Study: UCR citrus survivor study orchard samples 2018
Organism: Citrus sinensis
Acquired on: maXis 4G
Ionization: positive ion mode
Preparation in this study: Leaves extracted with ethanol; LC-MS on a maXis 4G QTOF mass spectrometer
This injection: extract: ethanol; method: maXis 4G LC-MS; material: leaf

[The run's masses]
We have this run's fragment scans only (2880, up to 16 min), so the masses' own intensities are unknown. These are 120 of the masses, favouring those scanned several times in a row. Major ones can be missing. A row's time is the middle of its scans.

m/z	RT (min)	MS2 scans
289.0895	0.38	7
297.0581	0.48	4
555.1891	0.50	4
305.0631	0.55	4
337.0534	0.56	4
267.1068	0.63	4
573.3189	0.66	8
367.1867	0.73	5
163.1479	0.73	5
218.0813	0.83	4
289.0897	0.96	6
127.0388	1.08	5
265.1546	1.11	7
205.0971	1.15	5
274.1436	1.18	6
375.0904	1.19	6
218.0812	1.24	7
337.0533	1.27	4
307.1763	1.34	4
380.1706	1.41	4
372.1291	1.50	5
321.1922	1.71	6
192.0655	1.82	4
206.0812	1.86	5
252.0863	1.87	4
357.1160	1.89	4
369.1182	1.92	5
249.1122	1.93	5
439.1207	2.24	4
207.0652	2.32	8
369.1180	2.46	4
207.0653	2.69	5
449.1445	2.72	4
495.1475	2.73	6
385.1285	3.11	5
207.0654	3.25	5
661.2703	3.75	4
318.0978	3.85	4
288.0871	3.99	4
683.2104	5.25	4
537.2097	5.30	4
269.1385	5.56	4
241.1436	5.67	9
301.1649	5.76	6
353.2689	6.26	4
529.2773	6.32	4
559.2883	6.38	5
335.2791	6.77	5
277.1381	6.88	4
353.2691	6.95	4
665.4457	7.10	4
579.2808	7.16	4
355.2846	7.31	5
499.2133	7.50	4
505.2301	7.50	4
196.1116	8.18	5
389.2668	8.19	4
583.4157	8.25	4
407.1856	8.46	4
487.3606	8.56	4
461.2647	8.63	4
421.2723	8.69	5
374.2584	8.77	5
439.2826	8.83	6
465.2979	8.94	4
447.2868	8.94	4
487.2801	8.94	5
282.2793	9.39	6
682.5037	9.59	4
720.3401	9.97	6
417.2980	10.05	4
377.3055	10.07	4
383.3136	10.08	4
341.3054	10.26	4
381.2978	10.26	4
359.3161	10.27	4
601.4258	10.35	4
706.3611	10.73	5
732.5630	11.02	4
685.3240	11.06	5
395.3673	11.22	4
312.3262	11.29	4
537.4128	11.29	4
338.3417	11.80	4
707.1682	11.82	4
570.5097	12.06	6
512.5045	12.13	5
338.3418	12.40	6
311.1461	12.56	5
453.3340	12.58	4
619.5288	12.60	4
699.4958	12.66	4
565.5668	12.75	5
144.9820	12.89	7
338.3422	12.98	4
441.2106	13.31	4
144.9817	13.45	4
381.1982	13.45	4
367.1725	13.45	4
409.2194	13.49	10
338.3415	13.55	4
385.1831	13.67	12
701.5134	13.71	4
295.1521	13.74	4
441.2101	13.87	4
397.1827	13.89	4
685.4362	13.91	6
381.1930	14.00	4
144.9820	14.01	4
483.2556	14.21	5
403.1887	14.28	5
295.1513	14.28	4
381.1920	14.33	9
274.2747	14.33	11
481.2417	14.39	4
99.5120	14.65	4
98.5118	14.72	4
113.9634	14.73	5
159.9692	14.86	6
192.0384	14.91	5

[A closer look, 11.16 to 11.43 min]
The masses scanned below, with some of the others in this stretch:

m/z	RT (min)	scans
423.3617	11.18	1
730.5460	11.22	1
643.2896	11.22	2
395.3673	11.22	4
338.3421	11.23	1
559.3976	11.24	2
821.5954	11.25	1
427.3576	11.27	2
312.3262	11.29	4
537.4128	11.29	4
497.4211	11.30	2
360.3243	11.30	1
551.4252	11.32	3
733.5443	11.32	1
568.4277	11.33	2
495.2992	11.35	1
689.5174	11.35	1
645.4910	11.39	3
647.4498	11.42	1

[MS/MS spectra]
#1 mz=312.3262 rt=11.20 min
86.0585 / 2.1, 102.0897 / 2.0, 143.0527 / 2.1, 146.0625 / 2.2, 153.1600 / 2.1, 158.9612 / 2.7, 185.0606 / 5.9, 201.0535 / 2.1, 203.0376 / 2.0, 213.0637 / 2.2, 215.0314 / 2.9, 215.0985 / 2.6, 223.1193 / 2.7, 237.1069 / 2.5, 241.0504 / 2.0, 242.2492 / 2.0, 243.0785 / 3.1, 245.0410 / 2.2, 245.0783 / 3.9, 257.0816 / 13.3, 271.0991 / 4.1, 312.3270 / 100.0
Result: Best ion formula, uncertain: C20H42NO+. This scan alone may not settle the call.

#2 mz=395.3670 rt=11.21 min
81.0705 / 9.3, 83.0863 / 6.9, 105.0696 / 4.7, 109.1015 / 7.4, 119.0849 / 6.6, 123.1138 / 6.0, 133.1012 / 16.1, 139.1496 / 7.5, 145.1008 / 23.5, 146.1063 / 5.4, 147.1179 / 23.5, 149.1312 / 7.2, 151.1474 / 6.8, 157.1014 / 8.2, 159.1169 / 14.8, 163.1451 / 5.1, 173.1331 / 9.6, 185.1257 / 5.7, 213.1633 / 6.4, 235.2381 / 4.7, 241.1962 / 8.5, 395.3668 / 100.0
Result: Best ion formula, uncertain: C29H47+.

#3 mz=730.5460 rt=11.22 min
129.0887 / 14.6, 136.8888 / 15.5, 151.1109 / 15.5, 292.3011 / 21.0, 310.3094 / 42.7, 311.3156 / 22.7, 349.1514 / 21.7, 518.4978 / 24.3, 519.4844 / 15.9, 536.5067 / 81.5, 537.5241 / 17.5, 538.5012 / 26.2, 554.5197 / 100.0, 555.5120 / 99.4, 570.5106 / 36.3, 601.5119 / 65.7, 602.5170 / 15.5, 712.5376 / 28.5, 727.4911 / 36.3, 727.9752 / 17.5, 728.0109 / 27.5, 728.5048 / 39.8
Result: Best ion formula, uncertain: C40H76NO10+. This scan alone may not settle the call.

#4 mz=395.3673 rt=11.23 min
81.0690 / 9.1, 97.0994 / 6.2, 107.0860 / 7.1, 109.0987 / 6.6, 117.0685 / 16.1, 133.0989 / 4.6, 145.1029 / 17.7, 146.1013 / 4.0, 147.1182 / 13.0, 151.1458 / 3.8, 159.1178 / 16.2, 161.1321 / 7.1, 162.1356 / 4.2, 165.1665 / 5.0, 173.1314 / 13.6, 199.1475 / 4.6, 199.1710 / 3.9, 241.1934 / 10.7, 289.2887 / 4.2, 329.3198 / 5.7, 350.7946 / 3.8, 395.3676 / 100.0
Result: Best ion formula, uncertain: C29H47+.

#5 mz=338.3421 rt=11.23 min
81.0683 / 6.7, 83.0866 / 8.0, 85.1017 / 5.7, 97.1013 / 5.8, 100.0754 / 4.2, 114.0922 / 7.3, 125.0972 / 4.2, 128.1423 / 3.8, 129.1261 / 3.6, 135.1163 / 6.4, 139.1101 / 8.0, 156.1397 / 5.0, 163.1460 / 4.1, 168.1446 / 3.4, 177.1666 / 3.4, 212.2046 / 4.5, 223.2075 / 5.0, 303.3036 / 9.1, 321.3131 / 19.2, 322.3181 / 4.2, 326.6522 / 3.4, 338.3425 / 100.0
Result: Composition C22H44NO+; not identified further.

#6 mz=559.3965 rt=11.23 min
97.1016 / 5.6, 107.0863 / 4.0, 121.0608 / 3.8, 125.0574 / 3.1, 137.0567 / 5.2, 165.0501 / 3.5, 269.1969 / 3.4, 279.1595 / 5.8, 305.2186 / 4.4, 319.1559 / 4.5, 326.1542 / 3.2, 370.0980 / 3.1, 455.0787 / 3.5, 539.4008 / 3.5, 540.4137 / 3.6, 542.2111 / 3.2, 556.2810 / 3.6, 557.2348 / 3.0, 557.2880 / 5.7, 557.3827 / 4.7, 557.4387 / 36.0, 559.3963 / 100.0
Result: Best ion formula, uncertain: C34H55O6+. This scan alone may not settle the call.

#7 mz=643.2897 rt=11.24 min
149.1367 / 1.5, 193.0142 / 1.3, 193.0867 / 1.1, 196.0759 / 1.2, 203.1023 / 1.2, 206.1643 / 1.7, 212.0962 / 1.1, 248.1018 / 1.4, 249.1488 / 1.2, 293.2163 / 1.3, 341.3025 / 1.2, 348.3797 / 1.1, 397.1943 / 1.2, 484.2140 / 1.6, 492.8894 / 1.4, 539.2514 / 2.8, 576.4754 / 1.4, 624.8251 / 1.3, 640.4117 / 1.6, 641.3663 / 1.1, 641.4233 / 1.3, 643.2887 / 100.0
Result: Best ion formula, uncertain: C37H40N4NaO5+. This ion alone may not settle the call.

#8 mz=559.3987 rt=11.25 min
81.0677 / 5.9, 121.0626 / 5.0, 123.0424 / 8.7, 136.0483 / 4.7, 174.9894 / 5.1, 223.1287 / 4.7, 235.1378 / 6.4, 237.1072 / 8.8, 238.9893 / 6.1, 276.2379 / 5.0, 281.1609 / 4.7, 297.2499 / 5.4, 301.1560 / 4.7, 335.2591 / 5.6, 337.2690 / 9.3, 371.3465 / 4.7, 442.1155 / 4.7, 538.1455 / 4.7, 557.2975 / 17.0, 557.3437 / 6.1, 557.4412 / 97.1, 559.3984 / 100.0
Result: Best ion formula, uncertain: C34H55O6+. This scan alone may not settle the call.

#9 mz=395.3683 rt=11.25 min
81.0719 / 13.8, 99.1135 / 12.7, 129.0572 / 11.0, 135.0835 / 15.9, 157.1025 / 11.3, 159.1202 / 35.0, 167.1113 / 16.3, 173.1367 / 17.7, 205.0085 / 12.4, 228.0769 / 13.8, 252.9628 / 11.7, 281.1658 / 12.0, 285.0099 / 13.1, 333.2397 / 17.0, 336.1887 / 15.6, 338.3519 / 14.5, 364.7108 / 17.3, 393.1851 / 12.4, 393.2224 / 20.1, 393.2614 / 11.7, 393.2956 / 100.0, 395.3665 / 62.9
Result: Best ion formula, uncertain: C29H47+. This scan alone may not settle the call. Some main peaks are unassigned, so the spectrum may be mixed.

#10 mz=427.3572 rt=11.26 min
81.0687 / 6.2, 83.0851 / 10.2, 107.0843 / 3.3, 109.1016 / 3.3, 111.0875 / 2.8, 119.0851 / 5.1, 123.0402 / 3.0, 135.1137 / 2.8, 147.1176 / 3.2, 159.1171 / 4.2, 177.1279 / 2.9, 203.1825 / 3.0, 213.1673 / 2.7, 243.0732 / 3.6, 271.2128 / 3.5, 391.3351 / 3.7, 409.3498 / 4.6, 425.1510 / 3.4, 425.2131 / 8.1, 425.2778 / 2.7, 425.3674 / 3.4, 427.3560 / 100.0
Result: Composition C29H47O2+; not identified further.

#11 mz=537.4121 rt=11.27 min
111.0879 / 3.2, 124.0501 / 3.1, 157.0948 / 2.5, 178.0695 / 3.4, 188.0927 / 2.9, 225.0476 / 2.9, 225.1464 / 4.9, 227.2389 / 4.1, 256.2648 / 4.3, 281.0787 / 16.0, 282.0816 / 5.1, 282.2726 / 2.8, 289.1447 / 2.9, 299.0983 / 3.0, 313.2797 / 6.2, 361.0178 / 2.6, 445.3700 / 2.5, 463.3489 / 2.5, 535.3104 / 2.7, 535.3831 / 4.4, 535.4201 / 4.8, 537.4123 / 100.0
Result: Composition C30H58NaO6+; not identified further. This ion alone may not settle the call.

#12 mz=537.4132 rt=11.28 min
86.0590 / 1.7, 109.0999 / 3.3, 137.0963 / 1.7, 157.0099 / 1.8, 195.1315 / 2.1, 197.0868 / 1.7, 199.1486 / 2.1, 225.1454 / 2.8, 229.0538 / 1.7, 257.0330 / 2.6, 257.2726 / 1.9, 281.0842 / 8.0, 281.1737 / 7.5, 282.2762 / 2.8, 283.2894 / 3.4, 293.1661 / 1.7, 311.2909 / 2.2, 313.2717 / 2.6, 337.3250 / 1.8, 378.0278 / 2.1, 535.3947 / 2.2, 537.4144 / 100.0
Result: Composition C30H58NaO6+; not identified further. This ion alone may not settle the call.

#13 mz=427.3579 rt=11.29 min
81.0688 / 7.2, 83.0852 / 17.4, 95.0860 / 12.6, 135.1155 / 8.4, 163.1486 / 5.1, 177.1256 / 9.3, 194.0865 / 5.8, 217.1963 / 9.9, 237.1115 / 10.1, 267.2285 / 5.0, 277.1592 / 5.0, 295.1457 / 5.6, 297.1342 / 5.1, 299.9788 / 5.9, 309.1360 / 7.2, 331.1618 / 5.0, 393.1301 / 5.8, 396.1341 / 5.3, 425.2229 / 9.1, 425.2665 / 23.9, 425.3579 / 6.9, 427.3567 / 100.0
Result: Best ion formula, uncertain: C29H47O2+. This scan alone may not settle the call.

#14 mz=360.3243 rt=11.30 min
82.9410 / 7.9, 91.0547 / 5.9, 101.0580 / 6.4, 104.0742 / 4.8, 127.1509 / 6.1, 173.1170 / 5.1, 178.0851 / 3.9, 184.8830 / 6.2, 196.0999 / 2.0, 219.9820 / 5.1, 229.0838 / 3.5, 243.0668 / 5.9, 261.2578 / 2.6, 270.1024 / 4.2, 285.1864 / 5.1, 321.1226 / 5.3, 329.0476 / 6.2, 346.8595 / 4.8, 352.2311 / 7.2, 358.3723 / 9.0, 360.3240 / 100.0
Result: Composition C22H43NNaO+; not identified further. This ion alone may not settle the call.

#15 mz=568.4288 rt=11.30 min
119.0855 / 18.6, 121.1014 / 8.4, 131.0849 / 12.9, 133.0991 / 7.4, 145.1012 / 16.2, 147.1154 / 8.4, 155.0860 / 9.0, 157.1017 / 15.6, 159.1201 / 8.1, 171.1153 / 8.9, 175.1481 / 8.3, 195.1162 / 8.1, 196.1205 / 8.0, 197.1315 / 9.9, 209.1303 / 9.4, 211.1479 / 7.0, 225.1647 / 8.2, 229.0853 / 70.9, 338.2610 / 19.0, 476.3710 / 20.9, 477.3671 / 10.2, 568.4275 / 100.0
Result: Losses from the precursor: C3H9NO2 to 477.3671. Small ions: 157.1017 C12H13+, 155.0860 C12H11+, 145.1012 C11H13+, 131.0849 C10H11+, 121.1014 C9H13+, 119.0855 C9H11+.

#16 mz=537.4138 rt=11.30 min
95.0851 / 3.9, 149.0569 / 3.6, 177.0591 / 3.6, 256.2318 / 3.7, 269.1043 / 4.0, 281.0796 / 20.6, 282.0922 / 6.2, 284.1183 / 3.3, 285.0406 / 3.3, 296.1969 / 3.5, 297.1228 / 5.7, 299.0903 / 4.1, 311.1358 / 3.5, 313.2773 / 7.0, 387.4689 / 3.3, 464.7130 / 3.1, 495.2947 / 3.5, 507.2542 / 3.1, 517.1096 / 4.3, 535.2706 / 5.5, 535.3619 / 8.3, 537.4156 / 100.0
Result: Composition C30H58NaO6+; not identified further. This ion alone may not settle the call.

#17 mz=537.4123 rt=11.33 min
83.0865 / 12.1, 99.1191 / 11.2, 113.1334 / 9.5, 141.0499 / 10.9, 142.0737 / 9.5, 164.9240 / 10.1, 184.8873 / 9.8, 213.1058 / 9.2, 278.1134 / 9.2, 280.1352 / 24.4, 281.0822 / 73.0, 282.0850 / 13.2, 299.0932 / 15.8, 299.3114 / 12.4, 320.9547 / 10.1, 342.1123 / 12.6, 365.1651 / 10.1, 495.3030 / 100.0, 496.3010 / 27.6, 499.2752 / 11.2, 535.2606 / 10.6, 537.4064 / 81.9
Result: No annotation.

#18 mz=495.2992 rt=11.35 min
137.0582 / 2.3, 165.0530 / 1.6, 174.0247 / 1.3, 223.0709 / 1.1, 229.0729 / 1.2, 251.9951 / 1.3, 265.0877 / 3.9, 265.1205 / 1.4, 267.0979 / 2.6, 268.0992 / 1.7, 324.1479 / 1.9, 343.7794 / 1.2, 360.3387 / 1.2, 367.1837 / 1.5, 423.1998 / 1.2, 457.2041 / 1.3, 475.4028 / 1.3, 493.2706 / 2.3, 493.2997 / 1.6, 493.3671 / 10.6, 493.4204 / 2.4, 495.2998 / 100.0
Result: Composition C29H45NaO3P+; not identified further. This ion alone may not settle the call.

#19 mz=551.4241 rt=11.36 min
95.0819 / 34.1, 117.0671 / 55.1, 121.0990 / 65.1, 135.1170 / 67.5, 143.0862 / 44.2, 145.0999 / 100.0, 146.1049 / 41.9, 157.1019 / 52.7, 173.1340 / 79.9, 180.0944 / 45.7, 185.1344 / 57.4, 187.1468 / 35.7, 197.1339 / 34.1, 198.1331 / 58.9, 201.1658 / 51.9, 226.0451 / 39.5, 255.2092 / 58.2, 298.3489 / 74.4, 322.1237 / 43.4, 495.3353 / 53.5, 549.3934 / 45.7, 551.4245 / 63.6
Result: Best ion formula, uncertain: C40H55O+.

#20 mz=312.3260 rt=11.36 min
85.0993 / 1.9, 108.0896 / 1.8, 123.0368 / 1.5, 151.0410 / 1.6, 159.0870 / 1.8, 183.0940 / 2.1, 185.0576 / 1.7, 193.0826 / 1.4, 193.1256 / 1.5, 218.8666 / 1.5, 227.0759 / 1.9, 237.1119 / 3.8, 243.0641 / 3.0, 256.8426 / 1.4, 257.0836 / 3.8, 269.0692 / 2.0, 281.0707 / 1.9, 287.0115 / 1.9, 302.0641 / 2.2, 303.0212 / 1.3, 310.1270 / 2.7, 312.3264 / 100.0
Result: Best ion formula, uncertain: C20H42NO+. This scan alone may not settle the call.

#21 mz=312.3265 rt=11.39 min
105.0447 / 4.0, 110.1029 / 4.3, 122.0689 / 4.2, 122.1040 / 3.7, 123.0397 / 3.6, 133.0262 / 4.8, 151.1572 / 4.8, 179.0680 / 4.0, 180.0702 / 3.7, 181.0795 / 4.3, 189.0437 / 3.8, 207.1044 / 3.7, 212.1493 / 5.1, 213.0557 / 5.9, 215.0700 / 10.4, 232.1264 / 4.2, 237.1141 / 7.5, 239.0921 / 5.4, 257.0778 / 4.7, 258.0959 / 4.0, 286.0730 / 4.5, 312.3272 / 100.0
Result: Best ion formula, uncertain: C20H42NO+. This scan alone may not settle the call.

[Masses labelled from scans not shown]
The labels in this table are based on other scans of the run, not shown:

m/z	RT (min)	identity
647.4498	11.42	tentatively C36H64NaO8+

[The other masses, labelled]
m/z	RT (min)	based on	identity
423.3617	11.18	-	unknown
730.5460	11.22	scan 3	tentatively C40H76NO10+
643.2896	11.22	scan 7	tentatively C37H40N4NaO5+
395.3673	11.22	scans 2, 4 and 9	tentatively C29H47+
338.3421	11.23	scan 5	probably C22H44NO+
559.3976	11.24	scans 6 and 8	tentatively C34H55O6+
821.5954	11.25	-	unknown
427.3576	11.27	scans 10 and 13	probably C29H47O2+
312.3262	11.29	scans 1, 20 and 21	tentatively C20H42NO+
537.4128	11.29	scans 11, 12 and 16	probably C30H58NaO6+
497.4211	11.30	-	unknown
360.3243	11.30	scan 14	probably C22H43NNaO+
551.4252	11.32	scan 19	tentatively C40H55O+
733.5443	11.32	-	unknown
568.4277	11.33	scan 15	unknown
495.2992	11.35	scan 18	probably C29H45NaO3P+
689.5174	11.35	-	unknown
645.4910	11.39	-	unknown